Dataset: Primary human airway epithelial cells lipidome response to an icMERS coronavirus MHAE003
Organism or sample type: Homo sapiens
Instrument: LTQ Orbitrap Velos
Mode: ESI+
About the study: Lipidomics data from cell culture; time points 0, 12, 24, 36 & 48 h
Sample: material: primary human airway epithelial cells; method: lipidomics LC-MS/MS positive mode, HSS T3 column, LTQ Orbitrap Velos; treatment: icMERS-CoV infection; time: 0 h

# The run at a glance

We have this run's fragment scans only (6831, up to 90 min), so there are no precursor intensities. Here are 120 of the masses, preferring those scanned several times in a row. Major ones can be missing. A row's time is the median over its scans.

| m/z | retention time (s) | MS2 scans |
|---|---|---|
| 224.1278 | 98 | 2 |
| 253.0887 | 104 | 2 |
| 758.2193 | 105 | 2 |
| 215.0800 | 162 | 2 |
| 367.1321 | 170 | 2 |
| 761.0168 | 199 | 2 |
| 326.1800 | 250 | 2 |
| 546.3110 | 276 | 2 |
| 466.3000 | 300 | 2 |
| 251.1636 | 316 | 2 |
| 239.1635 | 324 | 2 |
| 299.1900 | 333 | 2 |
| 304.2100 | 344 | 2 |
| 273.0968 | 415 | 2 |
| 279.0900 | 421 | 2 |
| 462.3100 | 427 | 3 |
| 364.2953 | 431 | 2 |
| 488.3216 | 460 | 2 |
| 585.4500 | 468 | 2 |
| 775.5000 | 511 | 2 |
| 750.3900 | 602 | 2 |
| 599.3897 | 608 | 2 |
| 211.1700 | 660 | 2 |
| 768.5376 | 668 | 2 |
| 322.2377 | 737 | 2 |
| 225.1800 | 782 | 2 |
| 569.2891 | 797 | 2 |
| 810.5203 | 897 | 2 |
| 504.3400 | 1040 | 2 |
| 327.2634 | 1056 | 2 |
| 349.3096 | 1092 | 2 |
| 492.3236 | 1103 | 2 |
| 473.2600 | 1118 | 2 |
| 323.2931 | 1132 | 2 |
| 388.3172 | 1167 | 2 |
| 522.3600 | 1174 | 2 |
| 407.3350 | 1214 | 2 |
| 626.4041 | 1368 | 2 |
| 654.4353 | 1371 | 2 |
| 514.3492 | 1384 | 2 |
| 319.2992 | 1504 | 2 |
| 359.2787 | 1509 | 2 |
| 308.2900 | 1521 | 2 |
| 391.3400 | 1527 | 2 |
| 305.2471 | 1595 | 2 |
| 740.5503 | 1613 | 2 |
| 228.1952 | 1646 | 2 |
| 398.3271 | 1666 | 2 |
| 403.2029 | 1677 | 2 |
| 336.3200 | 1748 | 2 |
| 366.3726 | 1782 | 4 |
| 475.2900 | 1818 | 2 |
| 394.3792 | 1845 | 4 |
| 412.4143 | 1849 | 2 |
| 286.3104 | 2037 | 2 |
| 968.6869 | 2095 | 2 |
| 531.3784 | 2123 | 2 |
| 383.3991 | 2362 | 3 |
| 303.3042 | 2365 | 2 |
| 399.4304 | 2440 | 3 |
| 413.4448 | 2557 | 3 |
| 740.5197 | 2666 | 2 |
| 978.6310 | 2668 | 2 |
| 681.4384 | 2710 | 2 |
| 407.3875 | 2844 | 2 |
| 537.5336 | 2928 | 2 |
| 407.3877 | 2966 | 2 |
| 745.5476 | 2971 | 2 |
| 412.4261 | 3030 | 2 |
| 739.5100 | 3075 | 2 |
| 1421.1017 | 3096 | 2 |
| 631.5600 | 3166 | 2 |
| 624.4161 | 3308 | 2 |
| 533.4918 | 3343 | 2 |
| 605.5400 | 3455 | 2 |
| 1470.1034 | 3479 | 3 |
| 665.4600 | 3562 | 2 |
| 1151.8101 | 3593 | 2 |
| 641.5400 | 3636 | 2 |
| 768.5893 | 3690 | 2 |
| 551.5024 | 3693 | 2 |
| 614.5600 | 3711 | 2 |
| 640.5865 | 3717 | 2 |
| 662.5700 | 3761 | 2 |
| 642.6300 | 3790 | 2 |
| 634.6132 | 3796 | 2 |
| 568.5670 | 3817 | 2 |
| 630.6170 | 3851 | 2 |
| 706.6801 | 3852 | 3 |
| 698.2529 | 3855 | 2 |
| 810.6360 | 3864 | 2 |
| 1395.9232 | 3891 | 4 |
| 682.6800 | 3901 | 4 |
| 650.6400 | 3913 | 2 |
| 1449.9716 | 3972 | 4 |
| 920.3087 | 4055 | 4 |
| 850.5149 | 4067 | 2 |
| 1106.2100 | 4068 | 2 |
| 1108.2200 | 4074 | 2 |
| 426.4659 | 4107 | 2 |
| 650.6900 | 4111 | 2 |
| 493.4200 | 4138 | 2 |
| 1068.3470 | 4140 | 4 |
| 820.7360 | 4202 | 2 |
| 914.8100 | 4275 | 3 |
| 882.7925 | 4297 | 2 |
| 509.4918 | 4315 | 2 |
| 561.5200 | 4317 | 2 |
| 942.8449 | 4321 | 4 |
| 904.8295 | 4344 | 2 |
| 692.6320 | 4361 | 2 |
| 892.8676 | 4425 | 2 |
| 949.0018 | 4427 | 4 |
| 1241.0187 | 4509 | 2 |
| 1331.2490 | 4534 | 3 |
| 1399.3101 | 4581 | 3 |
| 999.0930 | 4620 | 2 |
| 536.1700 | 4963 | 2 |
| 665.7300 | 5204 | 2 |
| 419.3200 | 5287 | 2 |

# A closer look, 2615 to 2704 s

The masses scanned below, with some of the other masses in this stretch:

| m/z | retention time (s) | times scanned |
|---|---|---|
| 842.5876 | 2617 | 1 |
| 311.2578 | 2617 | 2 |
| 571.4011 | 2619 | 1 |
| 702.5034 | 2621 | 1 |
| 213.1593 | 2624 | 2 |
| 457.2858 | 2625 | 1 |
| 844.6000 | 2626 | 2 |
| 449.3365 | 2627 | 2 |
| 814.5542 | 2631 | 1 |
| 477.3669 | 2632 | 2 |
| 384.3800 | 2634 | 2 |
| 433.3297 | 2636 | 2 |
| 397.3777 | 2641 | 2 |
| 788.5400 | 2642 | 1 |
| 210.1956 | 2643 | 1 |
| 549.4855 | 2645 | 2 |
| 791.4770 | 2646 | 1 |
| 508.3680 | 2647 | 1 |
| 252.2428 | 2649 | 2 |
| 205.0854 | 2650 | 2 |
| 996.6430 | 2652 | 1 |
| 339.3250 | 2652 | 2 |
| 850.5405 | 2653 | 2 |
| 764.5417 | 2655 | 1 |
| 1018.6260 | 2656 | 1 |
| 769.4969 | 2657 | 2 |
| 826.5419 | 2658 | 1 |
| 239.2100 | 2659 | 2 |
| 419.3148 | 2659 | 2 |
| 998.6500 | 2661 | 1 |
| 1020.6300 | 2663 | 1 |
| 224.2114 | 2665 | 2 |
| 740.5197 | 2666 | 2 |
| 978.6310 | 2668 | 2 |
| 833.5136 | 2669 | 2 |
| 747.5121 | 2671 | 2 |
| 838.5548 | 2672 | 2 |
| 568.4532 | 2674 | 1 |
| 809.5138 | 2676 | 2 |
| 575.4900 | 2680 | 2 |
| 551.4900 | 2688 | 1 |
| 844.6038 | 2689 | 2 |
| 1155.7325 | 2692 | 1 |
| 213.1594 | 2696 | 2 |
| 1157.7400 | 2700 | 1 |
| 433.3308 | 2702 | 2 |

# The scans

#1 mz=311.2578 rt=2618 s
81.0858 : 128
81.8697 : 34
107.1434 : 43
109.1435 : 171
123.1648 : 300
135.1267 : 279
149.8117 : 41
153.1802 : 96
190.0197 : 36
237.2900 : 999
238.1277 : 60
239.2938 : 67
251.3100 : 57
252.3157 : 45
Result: The ion is C19H35O3+. A better scan would help confirm this. Some main peaks are unassigned, so the spectrum may be mixed.

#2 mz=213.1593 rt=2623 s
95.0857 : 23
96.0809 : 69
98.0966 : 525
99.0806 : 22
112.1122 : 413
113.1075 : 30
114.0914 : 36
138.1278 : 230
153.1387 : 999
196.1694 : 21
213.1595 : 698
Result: Ion C11H21N2O2+, likely [M+H]+ of C11H20N2O2; structure open.
Assigned peaks:
- 213.1595 C11H21N2O2+ precursor
- 153.1387 C9H17N2+ (C2H4O2 lost)
- 138.1278 C9H16N+ (C2H5NO2 lost)
- 112.1122 C7H14N+ (C4H7NO2 lost)
- 98.0966 C6H12N+ (C5H9NO2 lost)
- 96.0809 C6H10N+ (C5H11NO2 lost)

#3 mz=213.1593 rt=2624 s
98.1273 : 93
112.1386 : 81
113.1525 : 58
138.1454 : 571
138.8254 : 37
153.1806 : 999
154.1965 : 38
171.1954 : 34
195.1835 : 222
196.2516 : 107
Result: The ion is C11H21N2O2+. A better scan would help confirm this. Some main peaks are unassigned, so the spectrum may be mixed.

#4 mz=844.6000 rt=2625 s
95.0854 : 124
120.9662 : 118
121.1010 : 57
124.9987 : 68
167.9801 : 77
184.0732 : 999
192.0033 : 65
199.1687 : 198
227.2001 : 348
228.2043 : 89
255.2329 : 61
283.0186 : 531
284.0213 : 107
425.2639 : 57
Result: Low-mass fragments fit 121.1010 C9H13+, 95.0854 C7H11+. No confident formula. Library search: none.

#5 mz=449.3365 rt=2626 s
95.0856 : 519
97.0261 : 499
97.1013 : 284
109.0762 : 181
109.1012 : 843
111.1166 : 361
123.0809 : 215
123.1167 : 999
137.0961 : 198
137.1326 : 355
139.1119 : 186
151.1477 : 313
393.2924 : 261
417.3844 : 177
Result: Ranked ion formulas (unconfirmed): C26H45N2O4+, score 0.67. The first would be C26H44N2O4 as [M+H]+. If C26H45N2O4+: fragment formulas: 151.1477 C11H19+, 139.1119 C9H15O+, 137.1326 C10H17+, 137.0961 C9H13O+, 123.1167 C9H15+, 123.0809 C8H11O+, 111.1166 C8H15+, 109.1012 C8H13+, 109.0762 C6H9N2+, 97.1013 C7H13+, 95.0856 C7H11+. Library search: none.

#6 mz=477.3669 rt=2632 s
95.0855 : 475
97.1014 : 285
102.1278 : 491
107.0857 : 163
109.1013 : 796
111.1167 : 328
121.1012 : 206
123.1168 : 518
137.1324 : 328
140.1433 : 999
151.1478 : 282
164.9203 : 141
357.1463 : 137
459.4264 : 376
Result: Low-mass fragments fit 151.1478 C11H19+, 140.1433 C9H18N+, 137.1324 C10H17+, 123.1168 C9H15+, 121.1012 C9H13+, 111.1167 C8H15+, 109.1013 C8H13+, 107.0857 C8H11+, 102.1278 C6H16N+, 97.1014 C7H13+, 95.0855 C7H11+. Ranked ion formulas (unconfirmed): C28H49N2O4+, score 0.34. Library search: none.

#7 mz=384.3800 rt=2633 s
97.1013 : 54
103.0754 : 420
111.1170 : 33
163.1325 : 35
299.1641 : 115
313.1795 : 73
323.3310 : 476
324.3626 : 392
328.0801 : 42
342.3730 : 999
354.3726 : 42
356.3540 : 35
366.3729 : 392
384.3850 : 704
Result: Tentative composition C24H50NO2+.
Assigned peaks:
- 384.3850 C24H50NO2+ precursor
- 366.3729 C24H48NO+ (H2O lost)
- 354.3726 C23H48NO+ (CH2O lost)
- 342.3730 C22H48NO+ (C2H2O lost)
- 324.3626 C22H46N+ (C2H4O2 lost)
- 323.3310 C22H43O+ (C2H7NO lost)
- 103.0754 C5H11O2+
- 97.1013 C7H13+

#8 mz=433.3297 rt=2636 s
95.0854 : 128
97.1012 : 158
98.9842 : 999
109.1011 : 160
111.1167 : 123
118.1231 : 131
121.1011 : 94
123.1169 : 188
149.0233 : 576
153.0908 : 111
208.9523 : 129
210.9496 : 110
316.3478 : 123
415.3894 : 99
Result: Tentative composition C27H45O4+.

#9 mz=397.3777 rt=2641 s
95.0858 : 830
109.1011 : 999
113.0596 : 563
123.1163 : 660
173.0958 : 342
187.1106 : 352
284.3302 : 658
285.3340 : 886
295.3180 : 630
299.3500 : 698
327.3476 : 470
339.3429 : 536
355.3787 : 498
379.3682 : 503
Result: Tentative composition C24H49N2O2+.

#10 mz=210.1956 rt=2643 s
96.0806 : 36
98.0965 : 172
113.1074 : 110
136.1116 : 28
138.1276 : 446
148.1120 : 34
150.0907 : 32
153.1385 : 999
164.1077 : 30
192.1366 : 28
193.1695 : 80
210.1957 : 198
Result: Ion C12H24N3+, likely [M+H]+ of C12H23N3; structure open.
Assigned peaks:
- 210.1957 C12H24N3+ precursor
- 193.1695 C12H21N2+ (NH3 lost)
- 153.1385 C9H17N2+ (C3H7N lost)
- 138.1276 C9H16N+ (C3H8N2 lost)
- 113.1074 C6H13N2+ (C6H11N lost)
- 98.0965 C6H12N+ (C6H12N2 lost)

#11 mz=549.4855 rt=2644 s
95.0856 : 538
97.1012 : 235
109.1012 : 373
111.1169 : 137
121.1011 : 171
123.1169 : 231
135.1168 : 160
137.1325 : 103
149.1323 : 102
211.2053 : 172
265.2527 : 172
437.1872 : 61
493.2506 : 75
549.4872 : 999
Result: Ion C35H65O4+, likely [M+H-H2O]+ of C35H66O5; structure open. Class: Glycerolipids.
Assigned peaks:
- 549.4872 C35H65O4+ precursor
- 265.2527 C18H33O+
- 211.2053 C14H27O+
- 149.1323 C11H17+
- 137.1325 C10H17+
- 135.1168 C10H15+
- 123.1169 C9H15+
- 121.1011 C9H13+
- 111.1169 C8H15+
- 109.1012 C8H13+
- 97.1012 C7H13+
- 95.0856 C7H11+

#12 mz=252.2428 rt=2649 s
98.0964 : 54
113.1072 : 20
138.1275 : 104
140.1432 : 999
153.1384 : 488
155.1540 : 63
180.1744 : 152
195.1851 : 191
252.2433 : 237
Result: Ion C15H30N3+, likely [M+H]+ of C15H29N3; structure open.
Assigned peaks:
- 252.2433 C15H30N3+ precursor
- 195.1851 C12H23N2+ (C3H7N lost)
- 180.1744 C12H22N+ (C3H8N2 lost)
- 155.1540 C9H19N2+ (C6H11N lost)
- 153.1384 C9H17N2+ (C6H13N lost)
- 140.1432 C9H18N+ (C6H12N2 lost)
- 138.1275 C9H16N+ (C6H14N2 lost)
- 98.0964 C6H12N+ (C9H18N2 lost)

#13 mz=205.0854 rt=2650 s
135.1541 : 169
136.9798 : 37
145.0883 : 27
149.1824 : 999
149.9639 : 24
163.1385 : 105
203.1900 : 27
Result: Tentative composition C12H13O3+. A better scan would help confirm this. Some main peaks are unassigned, so the spectrum may be mixed.

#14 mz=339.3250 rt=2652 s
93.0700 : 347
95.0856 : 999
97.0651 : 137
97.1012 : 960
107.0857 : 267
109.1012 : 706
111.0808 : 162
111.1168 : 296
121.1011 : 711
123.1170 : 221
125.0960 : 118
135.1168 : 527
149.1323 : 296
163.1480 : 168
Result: The ion is C22H43O2+.
Assigned peaks:
- 163.1480 C12H19+
- 149.1323 C11H17+
- 135.1168 C10H15+
- 125.0960 C8H13O+
- 123.1170 C9H15+
- 121.1011 C9H13+
- 111.1168 C8H15+
- 111.0808 C7H11O+
- 109.1012 C8H13+
- 107.0857 C8H11+
- 97.1012 C7H13+
- 97.0651 C6H9O+
- 95.0856 C7H11+
- 93.0700 C7H9+

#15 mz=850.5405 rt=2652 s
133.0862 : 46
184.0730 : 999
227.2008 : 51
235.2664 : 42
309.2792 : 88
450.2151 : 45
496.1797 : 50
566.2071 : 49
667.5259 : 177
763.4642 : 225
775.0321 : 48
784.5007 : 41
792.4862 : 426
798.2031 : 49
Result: Fragments are those of a phosphatidylcholine. Mass fits PC 42:12, C50H76NO8P, as [M+H]+.
Assigned peaks:
- 309.2792 C20H37O2+
- 227.2008 C14H27O2+
- 184.0730 C5H15NO4P+

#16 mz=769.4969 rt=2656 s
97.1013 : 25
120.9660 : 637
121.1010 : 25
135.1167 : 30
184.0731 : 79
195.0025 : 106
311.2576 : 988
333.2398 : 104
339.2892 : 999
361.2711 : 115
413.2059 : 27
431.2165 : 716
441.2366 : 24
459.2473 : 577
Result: Tentative composition C40H75NaO10P+. Class: Glycerophospholipids.
Assigned peaks:
- 459.2473 C21H41NaO7P+
- 431.2165 C19H37NaO7P+
- 361.2711 C21H38NaO3+
- 339.2892 C21H39O3+
- 333.2398 C19H34NaO3+
- 311.2576 C19H35O3+
- 195.0025 C3H9NaO6P+

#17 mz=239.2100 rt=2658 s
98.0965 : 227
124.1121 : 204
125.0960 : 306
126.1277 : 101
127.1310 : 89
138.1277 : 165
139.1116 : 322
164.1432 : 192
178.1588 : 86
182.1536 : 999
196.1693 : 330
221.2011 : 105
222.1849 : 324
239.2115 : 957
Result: Ion C14H27N2O+, likely [M+H]+ of C14H26N2O; structure open.
Assigned peaks:
- 239.2115 C14H27N2O+ precursor
- 222.1849 C14H24NO+ (NH3 lost)
- 221.2011 C14H25N2+ (H2O lost)
- 196.1693 C12H22NO+ (C2H5N lost)
- 182.1536 C11H20NO+ (C3H7N lost)
- 178.1588 C12H20N+ (C2H7NO lost)
- 164.1432 C11H18N+ (C3H9NO lost)
- 139.1116 C9H15O+ (C5H12N2 lost)
- 138.1277 C9H16N+ (C5H11NO lost)
- 126.1277 C8H16N+ (C6H11NO lost)
- 125.0960 C8H13O+ (C6H14N2 lost)
- 124.1121 C8H14N+ (C6H13NO lost)
- 98.0965 C6H12N+ (C8H15NO lost)

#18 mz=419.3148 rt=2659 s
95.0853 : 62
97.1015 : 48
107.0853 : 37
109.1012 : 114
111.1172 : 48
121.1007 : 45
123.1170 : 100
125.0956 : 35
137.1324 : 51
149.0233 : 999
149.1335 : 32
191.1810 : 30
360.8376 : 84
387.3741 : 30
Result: Ion C26H43O4+, likely [M+H]+ of C26H42O4; structure open. Class: Benzene and substituted derivatives.
Assigned peaks:
- 149.0233 C8H5O3+
- 137.1324 C10H17+
- 123.1170 C9H15+
- 121.1007 C9H13+
- 111.1172 C8H15+
- 109.1012 C8H13+
- 97.1015 C7H13+
- 95.0853 C7H11+

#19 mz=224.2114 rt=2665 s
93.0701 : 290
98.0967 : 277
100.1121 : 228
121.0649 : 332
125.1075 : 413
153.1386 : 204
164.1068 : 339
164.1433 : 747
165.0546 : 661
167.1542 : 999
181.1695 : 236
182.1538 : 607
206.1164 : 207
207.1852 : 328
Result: Ion C13H26N3+, likely [M+H]+ of C13H25N3; structure open. A better scan would help confirm this.
Assigned peaks:
- 207.1852 C13H23N2+ (NH3 lost)
- 181.1695 C11H21N2+ (C2H5N lost)
- 167.1542 C10H19N2+ (C3H7N lost)
- 164.1433 C11H18N+ (C2H8N2 lost)
- 153.1386 C9H17N2+ (C4H9N lost)
- 125.1075 C7H13N2+ (C6H13N lost)
- 100.1121 C6H14N+ (C7H12N2 lost)
- 98.0967 C6H12N+ (C7H14N2 lost)
- 93.0701 C7H9+ (C6H17N3 lost)

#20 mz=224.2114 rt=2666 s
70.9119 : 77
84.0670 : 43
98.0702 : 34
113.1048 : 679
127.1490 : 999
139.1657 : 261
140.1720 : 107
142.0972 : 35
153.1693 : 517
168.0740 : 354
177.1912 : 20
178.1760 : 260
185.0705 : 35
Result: The ion is C13H26N3+. A better scan would help confirm this. Some main peaks are unassigned, so the spectrum may be mixed.

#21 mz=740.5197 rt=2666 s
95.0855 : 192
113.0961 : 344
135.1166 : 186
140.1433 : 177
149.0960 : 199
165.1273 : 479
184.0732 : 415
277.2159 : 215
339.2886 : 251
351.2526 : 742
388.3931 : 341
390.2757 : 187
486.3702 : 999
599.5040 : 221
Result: The ion is C41H75NO8P+. Class: Glycerophospholipids.
Assigned peaks:
- 599.5040 C39H67O4+ (C2H8NO4P lost)
- 486.3702 C27H53NO4P+
- 390.2757 C20H41NO4P+
- 388.3931 C27H50N+
- 351.2526 C21H35O4+
- 339.2886 C21H39O3+
- 277.2159 C18H29O2+
- 184.0732 C5H15NO4P+
- 165.1273 C11H17O+
- 149.0960 C10H13O+
- 140.1433 C9H18N+
- 135.1166 C10H15+
- 113.0961 C7H13O+
- 95.0855 C7H11+

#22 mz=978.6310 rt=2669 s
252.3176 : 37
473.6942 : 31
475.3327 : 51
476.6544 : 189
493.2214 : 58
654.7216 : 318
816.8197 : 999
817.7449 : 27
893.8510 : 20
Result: The ion is C50H92NO17+. A better scan would help confirm this. Some main peaks are unassigned, so the spectrum may be mixed.

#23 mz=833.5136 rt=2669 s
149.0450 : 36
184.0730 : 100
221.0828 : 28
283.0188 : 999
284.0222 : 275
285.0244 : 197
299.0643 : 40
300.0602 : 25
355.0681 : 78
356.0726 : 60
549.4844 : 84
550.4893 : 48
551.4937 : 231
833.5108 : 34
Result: Tentative composition C41H79NaO13P+. Class: Glycerophospholipids.
Assigned peaks:
- 833.5108 C41H79NaO13P+ precursor
- 549.4844 C33H66NaO4+
- 283.0188 C6H13NaO9P+

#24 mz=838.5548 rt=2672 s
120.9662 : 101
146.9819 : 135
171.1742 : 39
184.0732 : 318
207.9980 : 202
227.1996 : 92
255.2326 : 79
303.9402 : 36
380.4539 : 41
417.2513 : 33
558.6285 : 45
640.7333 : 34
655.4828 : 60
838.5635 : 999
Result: Tentative composition C46H81NO10P+. A better scan would help confirm this.
Assigned peaks:
- 838.5635 C46H81NO10P+ precursor
- 655.4828 C41H68O4P+ (C5H13NO6 lost)
- 417.2513 C24H35NO5+•
- 255.2326 C16H31O2+
- 227.1996 C14H27O2+
- 184.0732 C5H15NO4P+
- 171.1742 C11H23O+

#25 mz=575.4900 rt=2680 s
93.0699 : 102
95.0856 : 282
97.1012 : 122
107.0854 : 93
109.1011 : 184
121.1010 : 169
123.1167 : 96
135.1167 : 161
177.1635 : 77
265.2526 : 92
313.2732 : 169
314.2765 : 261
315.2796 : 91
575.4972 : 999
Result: Low-mass fragments fit 135.1167 C10H15+, 123.1167 C9H15+, 121.1010 C9H13+, 109.1011 C8H13+, 107.0854 C8H11+, 97.1012 C7H13+, 95.0856 C7H11+, 93.0699 C7H9+. No confident formula. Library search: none.

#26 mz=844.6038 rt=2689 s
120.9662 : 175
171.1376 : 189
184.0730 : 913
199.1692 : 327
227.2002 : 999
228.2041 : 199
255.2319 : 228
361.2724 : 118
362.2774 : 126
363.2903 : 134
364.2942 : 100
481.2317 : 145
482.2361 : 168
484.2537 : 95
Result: Tentatively the lipid PS 40:2 (C46H86NO10P, [M+H]+).
Assigned peaks:
- 363.2903 C23H39O3+
- 361.2724 C23H37O3+
- 255.2319 C16H31O2+
- 227.2002 C14H27O2+
- 199.1692 C12H23O2+
- 184.0730 C5H15NO4P+
- 171.1376 C10H19O2+

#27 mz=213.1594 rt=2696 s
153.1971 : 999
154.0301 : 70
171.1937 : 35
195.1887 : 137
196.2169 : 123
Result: Ion C11H21N2O2+, likely [M+H]+ of C11H20N2O2; structure open. Some main peaks are unassigned, so the spectrum may be mixed.

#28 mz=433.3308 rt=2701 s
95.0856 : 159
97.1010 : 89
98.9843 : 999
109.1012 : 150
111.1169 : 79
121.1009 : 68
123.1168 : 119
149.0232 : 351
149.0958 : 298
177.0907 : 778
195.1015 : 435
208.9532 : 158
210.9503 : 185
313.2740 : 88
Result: Tentative composition C27H45O4+. A better scan would help confirm this.
Assigned peaks:
- 313.2740 C19H37O3+ (C8H8O lost)
- 195.1015 C11H15O3+
- 177.0907 C11H13O2+
- 149.0958 C10H13O+
- 149.0232 C8H5O3+
- 123.1168 C9H15+
- 121.1009 C9H13+
- 111.1169 C8H15+
- 109.1012 C8H13+
- 97.1010 C7H13+
- 95.0856 C7H11+

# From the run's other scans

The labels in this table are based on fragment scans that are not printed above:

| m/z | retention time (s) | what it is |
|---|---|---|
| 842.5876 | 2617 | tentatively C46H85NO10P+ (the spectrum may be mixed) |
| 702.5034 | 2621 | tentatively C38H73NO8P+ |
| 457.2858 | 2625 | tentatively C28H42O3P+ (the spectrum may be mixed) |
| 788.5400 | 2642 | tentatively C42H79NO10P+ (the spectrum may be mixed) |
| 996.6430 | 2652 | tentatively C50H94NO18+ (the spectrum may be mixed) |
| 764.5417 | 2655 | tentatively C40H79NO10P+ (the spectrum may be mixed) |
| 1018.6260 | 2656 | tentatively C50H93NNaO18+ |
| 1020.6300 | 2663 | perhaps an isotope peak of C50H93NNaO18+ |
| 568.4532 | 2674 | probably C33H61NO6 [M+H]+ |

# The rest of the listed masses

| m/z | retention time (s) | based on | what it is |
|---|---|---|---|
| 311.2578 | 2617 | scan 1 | probably C19H35O3+ (the spectrum may be mixed) |
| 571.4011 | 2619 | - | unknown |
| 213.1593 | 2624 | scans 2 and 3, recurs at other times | probably C11H20N2O2 [M+H]+ (perhaps background, or a peak's tail) |
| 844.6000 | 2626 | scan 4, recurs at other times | unknown (perhaps background, or a peak's tail) |
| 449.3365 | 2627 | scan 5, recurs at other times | unknown (perhaps background, or a peak's tail) |
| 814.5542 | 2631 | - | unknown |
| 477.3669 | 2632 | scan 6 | unknown |
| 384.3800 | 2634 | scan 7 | tentatively C24H50NO2+ |
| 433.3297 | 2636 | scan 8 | tentatively C27H45O4+ |
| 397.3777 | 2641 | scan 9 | tentatively C24H49N2O2+ |
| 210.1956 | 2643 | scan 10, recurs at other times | probably C12H23N3 [M+H]+ (perhaps background, or a peak's tail) |
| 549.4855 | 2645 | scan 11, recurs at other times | probably C35H66O5 [M+H-H2O]+ (perhaps background, or a peak's tail) |
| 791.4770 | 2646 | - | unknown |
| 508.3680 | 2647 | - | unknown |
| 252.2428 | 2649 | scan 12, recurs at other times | probably C15H29N3 [M+H]+ (perhaps background, or a peak's tail) |
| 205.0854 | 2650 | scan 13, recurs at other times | tentatively C12H13O3+ (the spectrum may be mixed) (perhaps background, or a peak's tail) |
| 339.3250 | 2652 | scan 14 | C22H43O2+ |
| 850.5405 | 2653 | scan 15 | PC 42:12, C50H76NO8P [M+H]+ |
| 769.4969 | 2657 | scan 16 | tentatively C40H75NaO10P+ |
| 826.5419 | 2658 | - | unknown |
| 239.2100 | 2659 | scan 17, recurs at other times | probably C14H26N2O [M+H]+ (perhaps background, or a peak's tail) |
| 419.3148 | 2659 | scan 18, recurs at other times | probably C26H42O4 [M+H]+ (perhaps background, or a peak's tail) |
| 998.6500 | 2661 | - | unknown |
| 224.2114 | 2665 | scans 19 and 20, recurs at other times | probably C13H25N3 [M+H]+ (perhaps background, or a peak's tail) |
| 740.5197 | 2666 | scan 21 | C41H75NO8P+ |
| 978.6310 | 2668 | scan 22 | probably C50H92NO17+ (the spectrum may be mixed) |
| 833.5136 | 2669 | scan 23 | tentatively C41H79NaO13P+ |
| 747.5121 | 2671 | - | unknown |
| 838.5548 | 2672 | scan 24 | tentatively C46H81NO10P+ |
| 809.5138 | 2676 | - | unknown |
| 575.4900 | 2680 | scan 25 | unknown |
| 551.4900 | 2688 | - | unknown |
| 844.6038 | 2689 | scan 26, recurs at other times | tentatively PS 40:2, C46H86NO10P [M+H]+ (perhaps background, or a peak's tail) |
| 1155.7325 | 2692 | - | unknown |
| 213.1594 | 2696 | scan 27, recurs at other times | probably C11H20N2O2 [M+H]+ (the spectrum may be mixed) (perhaps background, or a peak's tail) |
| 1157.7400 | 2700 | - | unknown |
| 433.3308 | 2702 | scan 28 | tentatively C27H45O4+ |